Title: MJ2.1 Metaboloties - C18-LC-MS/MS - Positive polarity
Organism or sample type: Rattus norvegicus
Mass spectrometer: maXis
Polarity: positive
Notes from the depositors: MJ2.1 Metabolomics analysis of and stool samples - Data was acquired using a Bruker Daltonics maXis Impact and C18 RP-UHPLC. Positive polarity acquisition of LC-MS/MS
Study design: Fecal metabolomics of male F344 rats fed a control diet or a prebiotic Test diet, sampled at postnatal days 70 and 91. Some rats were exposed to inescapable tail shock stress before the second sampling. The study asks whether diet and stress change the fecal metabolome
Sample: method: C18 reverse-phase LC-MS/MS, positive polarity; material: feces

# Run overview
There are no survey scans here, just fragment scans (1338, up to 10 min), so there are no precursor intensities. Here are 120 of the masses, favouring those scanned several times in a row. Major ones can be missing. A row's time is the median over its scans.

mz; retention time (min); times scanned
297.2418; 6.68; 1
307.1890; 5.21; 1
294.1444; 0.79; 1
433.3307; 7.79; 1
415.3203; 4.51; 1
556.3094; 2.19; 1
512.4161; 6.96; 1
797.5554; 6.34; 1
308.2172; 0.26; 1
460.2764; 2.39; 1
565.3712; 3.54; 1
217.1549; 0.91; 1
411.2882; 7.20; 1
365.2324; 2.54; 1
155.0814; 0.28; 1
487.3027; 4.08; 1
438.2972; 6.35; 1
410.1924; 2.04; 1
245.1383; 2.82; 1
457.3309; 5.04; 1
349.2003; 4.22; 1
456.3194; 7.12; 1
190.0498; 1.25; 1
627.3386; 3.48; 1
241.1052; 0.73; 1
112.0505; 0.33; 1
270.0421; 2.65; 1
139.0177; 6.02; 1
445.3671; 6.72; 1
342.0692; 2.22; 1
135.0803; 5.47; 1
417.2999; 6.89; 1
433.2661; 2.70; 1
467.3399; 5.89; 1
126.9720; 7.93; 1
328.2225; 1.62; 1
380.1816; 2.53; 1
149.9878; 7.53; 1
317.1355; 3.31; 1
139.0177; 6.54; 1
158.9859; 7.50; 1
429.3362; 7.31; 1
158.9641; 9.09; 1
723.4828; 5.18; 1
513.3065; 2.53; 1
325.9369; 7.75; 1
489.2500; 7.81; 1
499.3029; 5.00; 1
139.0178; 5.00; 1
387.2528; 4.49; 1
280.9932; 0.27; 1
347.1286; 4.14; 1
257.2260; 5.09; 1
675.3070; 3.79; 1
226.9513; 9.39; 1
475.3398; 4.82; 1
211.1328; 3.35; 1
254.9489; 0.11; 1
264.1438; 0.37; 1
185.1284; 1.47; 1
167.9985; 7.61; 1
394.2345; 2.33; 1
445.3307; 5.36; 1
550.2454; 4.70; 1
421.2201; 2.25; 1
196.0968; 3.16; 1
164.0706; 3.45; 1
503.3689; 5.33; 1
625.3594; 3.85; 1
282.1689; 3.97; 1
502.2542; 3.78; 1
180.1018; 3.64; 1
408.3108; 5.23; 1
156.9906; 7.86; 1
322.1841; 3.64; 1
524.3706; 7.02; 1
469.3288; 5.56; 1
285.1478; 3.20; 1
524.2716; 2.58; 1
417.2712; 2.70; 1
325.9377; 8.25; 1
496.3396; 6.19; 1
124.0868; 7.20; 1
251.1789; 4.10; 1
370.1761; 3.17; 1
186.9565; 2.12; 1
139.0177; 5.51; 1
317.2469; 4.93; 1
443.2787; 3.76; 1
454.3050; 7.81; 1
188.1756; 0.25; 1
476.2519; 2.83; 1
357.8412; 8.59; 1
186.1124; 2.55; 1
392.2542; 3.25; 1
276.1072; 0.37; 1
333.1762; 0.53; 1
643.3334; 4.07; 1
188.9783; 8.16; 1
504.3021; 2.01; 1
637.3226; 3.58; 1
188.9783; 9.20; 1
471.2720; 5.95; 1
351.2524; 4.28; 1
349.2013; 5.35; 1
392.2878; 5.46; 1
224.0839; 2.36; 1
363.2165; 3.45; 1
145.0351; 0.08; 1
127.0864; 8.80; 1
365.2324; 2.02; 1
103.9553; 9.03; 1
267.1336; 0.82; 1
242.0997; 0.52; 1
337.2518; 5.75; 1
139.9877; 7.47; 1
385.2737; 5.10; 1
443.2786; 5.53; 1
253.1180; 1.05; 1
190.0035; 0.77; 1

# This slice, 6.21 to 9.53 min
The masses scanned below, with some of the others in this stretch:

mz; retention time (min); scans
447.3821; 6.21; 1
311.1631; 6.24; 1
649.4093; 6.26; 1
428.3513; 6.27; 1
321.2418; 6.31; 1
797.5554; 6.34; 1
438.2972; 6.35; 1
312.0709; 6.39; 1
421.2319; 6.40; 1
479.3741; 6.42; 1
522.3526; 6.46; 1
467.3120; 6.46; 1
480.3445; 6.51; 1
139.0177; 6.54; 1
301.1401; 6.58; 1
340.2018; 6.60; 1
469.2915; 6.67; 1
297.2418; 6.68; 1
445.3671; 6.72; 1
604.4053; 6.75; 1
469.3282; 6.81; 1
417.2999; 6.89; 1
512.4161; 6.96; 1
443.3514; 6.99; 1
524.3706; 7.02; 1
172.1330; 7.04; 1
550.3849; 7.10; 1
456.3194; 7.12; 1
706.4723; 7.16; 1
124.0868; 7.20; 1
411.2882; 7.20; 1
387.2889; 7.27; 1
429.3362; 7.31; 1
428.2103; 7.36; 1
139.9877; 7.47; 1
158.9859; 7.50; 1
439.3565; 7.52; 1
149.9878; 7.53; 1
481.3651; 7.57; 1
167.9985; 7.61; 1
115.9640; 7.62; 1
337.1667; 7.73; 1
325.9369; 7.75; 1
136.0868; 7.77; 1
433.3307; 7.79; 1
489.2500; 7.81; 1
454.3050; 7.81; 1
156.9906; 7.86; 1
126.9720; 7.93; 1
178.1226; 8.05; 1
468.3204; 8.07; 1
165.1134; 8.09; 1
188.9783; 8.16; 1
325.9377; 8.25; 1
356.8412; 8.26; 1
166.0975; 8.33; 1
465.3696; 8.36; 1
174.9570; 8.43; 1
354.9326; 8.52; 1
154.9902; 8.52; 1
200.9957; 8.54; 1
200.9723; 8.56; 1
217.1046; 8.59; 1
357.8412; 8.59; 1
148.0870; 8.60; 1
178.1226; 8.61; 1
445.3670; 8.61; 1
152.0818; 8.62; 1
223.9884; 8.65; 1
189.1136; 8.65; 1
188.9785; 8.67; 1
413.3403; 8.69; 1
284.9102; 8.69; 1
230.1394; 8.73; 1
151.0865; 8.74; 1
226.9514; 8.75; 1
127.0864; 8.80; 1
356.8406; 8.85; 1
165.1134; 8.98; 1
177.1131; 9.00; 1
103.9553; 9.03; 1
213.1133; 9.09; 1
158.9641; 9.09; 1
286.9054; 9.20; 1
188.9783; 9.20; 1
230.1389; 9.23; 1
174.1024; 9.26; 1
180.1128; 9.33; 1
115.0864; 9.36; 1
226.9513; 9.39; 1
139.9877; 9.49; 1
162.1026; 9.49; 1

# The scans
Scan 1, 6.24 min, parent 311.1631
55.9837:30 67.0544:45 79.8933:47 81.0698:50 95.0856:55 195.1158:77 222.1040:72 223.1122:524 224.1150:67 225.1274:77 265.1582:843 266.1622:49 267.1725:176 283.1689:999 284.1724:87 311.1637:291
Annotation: Assigned product ions: 283.1689 C19H23O2+, 265.1582 C19H21O+. Composition C20H23O3+; not identified further. Estimated probability 0.97.

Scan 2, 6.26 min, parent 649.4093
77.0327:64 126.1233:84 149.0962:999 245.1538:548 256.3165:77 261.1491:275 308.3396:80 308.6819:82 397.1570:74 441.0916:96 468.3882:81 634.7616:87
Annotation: Small ions: 149.0962 C10H13O+. Candidate ion formulas, none certain: C40H57O7+, score 0.29. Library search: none.

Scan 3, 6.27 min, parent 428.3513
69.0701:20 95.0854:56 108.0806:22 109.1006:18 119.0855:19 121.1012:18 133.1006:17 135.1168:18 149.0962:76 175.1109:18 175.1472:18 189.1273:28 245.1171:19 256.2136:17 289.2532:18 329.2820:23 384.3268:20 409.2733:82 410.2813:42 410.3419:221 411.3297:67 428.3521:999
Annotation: Fragments: 410.3419 C28H44NO+, 189.1273 C13H17O+, 149.0962 C10H13O+, 95.0854 C7H11+. Composition C28H46NO2+; not identified further. Estimated probability 0.93.

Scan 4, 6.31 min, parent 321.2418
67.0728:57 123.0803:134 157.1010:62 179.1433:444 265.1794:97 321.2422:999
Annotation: Composition C20H33O3+; not identified further. Estimated probability 0.97.
Candidates for C20H32O3 [M+H]+, with the chance of each: heptyl (2,3,4-triethylphenyl) carbonate, CCCCCCCOC(=O)Oc1ccc(CC)c(CC)c1CC (0.07) | other (0.93)

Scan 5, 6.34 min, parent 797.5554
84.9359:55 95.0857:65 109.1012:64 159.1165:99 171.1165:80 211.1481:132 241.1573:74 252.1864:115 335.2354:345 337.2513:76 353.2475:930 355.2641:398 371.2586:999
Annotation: Small ions: 171.1165 C13H15+, 159.1165 C12H15+, 109.1012 C8H13+, 95.0857 C7H11+. No confident formula. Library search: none.

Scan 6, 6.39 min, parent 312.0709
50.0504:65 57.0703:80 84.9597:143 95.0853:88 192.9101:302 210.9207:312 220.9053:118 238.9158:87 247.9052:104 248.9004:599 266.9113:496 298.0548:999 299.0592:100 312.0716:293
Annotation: Small ions: 95.0853 C7H11+, 57.0703 C4H9+. No confident formula. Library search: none.

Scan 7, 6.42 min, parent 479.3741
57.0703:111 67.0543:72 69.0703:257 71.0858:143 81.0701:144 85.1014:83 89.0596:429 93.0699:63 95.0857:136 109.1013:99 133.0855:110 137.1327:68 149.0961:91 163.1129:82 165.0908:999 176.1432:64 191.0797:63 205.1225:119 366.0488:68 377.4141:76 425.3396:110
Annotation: Fragments: 165.0908 C10H13O2+, 81.0701 C6H9+, 71.0858 C5H11+, 69.0703 C5H9+. C29H51O5+; most likely C29H50O5 as [M+H]+. No structure assigned. Estimated probability 0.92.
Candidates for C29H50O5 [M+H]+, with the chance of each: Cc1c(C)c2c(c(C)c1O)CCC(C)(CCCC(C)CCCC(C)(O)CCC(O)C(C)(C)O)O2 (0.28) | Cc1c(C)c2c(c(C)c1O)CCC(C)(CCCC(CO)CCCC(CO)CCCC(C)CO)O2 (0.11) | CCC(O)C(O)CCC(C)(O)CCCC(C)CCCC1(C)CCc2c(C)c(O)c(C)c(C)c2O1 (0.08) | other (0.53)

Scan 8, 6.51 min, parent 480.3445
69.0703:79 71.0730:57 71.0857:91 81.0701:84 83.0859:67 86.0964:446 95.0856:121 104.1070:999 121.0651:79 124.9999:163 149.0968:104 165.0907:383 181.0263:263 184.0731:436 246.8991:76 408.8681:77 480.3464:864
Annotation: Fragment formulas: 184.0731 C5H15NO4P+, 181.0263 C5H10O5P+, 165.0907 C10H13O2+, 124.9999 C2H6O4P+, 104.1070 C5H14NO+, 86.0964 C5H12N+. C24H51NO6P+; most likely C24H50NO6P as [M+H]+. No structure assigned. Estimated probability 0.95.

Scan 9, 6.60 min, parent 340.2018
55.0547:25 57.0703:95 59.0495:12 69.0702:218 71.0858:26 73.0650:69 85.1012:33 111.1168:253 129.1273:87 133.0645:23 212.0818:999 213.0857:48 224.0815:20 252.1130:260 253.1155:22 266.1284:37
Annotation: Peaks explained: 252.1130 C15H14N3O+, 212.0818 C12H10N3O+. C20H26N3O2+; most likely C20H25N3O2 as [M+H]+. No structure assigned. Estimated probability 0.81.

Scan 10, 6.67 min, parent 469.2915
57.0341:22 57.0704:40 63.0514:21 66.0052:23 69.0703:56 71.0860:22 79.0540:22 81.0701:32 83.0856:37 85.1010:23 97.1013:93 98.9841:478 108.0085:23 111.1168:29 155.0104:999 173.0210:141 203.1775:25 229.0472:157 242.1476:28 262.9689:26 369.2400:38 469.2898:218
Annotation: Lipid LPG O-16:1 (C22H45O8P, [M+H]+); chains and positions are not fixed. Estimated probability 0.92.

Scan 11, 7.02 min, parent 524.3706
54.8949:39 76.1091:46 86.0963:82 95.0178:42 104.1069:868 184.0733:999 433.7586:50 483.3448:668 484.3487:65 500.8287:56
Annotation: Composition C26H55NO7P+; not identified further. Estimated probability 1.00. Likely class: Glycerophospholipids.

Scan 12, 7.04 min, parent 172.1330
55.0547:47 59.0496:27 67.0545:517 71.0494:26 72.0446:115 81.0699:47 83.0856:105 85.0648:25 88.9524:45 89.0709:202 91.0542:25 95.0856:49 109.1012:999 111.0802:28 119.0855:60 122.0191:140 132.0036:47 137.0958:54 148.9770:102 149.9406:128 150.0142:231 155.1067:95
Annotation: Fragment formulas: 109.1012 C8H13+, 83.0856 C6H11+, 67.0545 C5H7+. C9H18NO2+; most likely C9H14O2 as [M+NH4]+. No structure assigned. Estimated probability 0.93.

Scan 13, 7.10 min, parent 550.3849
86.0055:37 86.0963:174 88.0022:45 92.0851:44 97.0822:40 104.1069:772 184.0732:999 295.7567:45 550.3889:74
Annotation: Peaks explained: 184.0732 C5H15NO4P+, 104.1069 C5H14NO+, 86.0963 C5H12N+. lysophosphatidylcholine; LPC 20:1; C28H56NO7P; [M+H]+.

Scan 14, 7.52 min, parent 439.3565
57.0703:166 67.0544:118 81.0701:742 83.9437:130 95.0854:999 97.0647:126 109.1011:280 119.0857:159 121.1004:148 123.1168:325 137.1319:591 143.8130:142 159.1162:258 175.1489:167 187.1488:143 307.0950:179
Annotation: Assigned product ions: 95.0854 C7H11+, 81.0701 C6H9+. Composition C30H47O2+; not identified further. Estimated probability 1.00.

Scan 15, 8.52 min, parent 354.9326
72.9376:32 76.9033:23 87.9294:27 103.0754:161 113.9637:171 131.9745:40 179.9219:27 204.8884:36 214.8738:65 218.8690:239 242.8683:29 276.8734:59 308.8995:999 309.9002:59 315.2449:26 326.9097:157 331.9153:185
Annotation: Reads as inorganic or metal-containing ion. Estimated probability 0.80.

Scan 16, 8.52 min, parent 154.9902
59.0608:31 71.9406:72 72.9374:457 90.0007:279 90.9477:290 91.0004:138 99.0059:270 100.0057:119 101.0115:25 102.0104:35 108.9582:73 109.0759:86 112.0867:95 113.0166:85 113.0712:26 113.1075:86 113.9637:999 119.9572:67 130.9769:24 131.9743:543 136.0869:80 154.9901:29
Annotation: Reads as inorganic or metal-containing ion. Estimated probability 0.80.

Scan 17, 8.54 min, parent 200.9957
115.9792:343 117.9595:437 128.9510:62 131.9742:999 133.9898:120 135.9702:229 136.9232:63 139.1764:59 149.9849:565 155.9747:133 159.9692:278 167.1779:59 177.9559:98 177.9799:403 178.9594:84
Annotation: Reads as inorganic or metal-containing ion. Estimated probability 0.80.

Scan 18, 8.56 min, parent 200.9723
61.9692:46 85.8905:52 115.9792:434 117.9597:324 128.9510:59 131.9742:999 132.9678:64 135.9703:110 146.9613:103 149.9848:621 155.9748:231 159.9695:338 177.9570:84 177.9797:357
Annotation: Reads as inorganic or metal-containing ion. Estimated probability 0.80.

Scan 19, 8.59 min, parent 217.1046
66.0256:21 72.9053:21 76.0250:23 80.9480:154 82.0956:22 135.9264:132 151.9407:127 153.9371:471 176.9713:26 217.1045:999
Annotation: Reads as inorganic or metal-containing ion. Estimated probability 0.80.

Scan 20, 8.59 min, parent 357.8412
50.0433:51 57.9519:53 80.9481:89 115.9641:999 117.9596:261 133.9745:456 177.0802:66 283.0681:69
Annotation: Reads as inorganic or metal-containing ion. Estimated probability 0.80.

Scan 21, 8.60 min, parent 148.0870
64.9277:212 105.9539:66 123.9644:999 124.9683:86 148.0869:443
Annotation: Tentative composition C8H10N3+. The call may need more than this one scan. Some main peaks are unassigned, so the spectrum may be mixed.

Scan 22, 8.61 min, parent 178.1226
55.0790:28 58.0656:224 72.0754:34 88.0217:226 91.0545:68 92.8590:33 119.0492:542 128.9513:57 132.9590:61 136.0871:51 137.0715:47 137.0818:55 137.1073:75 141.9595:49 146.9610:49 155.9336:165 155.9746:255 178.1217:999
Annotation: Mass differences fit C3H9N to 119.0492. Fragment formulas: 119.0492 C8H7O+, 91.0545 C7H7+, 58.0656 C3H8N+. Composition C11H16NO+; not identified further.

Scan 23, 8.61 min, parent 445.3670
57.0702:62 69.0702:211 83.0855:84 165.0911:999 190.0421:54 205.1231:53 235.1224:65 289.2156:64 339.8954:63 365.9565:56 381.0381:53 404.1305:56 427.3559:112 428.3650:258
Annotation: Mass differences fit H2O to 427.3559. Composition C29H49O3+; not identified further. This scan alone may not settle the call. Estimated probability 0.98.

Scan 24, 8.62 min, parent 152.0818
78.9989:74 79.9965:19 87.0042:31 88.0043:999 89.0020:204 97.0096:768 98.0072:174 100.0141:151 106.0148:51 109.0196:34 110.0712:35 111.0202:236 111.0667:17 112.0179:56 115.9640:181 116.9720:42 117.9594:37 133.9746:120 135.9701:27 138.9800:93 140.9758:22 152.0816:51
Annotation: Tentative composition C7H10N3O+. The call may need more than this one scan. Some main peaks are unassigned, so the spectrum may be mixed.

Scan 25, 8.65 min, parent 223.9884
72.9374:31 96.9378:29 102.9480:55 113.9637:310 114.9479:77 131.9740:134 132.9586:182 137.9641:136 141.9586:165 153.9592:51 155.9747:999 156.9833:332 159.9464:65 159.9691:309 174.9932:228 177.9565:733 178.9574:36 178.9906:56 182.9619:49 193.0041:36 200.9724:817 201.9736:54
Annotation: Reads as inorganic or metal-containing ion. Estimated probability 0.80.

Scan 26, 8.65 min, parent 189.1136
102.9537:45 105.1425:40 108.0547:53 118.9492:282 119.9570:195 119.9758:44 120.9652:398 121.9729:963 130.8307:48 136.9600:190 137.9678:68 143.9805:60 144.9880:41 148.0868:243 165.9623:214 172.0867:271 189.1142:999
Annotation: Reads as inorganic or metal-containing ion. Estimated probability 0.80.

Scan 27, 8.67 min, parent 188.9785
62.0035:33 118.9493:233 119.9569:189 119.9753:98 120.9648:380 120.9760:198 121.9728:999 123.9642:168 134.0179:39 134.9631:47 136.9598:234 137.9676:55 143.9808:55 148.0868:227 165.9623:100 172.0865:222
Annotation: Reads as inorganic or metal-containing ion. Estimated probability 0.80.

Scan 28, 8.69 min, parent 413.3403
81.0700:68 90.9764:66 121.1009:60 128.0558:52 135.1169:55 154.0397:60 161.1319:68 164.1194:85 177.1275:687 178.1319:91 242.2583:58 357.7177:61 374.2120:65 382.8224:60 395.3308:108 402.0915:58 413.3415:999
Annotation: Mass differences fit H2O to 395.3308. Tentative composition C28H45O2+. Estimated probability 0.78.
Candidates for C28H44O2 [M+H]+, with the chance of each: zymosterol intermediate 1b, CC(C)=CCCC(C)C1CCC2C3=C(CCC21C)C1(C)CCC(O)C(C=O)C1CC3 (0.15) | C=C(O)C(C)CCCC(C)C1CCC2C3=CCC4CC(=O)CCC4(C)C3CCC21C (0.12) | CC(CCCC1(C)CC1O)C1CCC2C3=CCC4CC(=O)CCC4(C)C3CCC21C (0.04) | other (0.69)

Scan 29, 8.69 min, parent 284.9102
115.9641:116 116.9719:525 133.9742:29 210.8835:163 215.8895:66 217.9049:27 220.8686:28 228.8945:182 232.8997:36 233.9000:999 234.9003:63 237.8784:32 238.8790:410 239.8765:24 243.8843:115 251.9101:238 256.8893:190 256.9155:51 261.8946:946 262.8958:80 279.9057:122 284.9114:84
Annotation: Reads as inorganic or metal-containing ion. Estimated probability 0.80.

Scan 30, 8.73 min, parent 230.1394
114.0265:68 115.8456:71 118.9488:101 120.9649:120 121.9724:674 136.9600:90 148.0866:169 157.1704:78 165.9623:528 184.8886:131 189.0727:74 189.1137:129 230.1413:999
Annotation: Tentative composition C12H16N5+. The call may need more than this one scan.

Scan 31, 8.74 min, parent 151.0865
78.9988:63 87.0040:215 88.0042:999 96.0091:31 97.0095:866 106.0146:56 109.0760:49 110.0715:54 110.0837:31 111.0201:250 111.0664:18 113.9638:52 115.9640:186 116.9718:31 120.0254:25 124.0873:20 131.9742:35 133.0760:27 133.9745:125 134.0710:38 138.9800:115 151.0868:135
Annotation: Tentative composition C8H11N2O+. Some main peaks are unassigned, so the spectrum may be mixed.

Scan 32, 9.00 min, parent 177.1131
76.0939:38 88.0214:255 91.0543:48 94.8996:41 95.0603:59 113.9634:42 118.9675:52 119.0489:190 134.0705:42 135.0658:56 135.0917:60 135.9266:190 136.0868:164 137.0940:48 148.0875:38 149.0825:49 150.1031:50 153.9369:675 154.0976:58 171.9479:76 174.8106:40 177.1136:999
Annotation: Tentative composition C9H13N4+. This ion alone may not settle the call.

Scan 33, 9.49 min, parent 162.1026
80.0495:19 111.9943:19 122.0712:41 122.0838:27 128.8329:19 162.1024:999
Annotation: C9H12N3+; most likely C9H11N3 as [M+H]+. No structure assigned. Estimated probability 0.92.

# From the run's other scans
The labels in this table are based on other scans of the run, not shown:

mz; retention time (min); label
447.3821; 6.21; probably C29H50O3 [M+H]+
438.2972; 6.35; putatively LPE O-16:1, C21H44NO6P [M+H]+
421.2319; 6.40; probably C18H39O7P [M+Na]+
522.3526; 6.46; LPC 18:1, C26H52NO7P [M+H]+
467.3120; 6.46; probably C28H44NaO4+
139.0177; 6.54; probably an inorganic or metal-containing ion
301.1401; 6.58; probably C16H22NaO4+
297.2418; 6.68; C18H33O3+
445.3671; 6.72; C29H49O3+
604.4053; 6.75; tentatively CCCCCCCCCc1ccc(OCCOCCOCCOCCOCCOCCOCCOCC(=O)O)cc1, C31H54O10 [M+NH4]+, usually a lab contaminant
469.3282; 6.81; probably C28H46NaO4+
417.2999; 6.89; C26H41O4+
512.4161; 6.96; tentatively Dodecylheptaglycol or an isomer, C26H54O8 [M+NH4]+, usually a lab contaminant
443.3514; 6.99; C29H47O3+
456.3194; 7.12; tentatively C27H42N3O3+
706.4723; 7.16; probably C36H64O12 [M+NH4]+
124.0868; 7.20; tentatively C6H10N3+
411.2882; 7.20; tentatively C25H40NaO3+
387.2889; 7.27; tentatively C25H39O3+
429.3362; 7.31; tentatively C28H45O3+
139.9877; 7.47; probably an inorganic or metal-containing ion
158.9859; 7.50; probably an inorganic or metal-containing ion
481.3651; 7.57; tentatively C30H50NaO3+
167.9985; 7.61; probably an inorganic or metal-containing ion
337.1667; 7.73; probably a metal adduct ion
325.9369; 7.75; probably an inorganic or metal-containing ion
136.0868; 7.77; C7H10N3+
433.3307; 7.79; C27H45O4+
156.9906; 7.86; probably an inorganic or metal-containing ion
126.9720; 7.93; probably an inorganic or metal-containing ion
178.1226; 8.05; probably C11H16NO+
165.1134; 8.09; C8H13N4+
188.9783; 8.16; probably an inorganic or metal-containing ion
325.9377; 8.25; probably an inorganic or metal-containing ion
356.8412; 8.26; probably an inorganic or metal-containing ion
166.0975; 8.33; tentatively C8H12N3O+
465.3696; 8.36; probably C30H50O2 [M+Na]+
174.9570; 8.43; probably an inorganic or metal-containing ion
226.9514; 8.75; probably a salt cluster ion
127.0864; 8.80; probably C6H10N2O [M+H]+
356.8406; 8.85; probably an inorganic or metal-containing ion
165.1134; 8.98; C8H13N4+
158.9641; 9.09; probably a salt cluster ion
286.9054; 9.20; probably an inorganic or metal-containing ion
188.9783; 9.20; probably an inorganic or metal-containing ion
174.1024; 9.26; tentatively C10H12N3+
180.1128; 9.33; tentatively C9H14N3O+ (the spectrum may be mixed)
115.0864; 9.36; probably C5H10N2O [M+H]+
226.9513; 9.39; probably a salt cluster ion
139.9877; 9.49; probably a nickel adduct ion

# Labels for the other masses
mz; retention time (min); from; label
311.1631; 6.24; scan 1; C20H23O3+
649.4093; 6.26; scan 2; not assigned
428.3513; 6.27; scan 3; C28H46NO2+
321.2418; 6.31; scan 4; C20H33O3+
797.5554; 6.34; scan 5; not assigned
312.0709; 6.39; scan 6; not assigned
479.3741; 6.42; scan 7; probably C29H50O5 [M+H]+
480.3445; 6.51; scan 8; probably C24H50NO6P [M+H]+
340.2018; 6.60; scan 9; probably C20H25N3O2 [M+H]+
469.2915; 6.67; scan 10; LPG O-16:1, C22H45O8P [M+H]+
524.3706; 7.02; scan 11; C26H55NO7P+
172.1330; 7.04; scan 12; probably C9H14O2 [M+NH4]+
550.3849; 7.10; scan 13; LPC 20:1, C28H56NO7P [M+H]+
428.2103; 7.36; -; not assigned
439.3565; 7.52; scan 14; C30H47O2+
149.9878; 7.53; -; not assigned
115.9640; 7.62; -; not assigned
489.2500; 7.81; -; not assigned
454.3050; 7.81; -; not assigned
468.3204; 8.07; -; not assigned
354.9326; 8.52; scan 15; probably an inorganic or metal-containing ion
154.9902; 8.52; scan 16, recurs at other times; probably an inorganic or metal-containing ion (perhaps background, or a peak's tail)
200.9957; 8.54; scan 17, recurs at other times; probably an inorganic or metal-containing ion (perhaps background, or a peak's tail)
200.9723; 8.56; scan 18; probably an inorganic or metal-containing ion
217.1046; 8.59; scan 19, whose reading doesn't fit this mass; not assigned
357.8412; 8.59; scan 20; probably an inorganic or metal-containing ion
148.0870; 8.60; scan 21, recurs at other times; tentatively C8H10N3+ (the spectrum may be mixed) (perhaps background, or a peak's tail)
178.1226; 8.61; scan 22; probably C11H16NO+
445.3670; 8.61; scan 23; probably C29H49O3+
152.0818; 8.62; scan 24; tentatively C7H10N3O+ (the spectrum may be mixed)
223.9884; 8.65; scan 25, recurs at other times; probably an inorganic or metal-containing ion (perhaps background, or a peak's tail)
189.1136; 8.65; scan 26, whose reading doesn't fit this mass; not assigned
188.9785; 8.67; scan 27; probably an inorganic or metal-containing ion
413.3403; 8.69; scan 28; tentatively C28H45O2+
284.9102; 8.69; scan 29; probably an inorganic or metal-containing ion
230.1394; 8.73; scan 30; tentatively C12H16N5+
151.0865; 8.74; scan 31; tentatively C8H11N2O+ (the spectrum may be mixed)
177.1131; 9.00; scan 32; tentatively C9H13N4+
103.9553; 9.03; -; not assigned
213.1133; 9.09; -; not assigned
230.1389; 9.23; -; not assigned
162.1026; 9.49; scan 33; probably C9H11N3 [M+H]+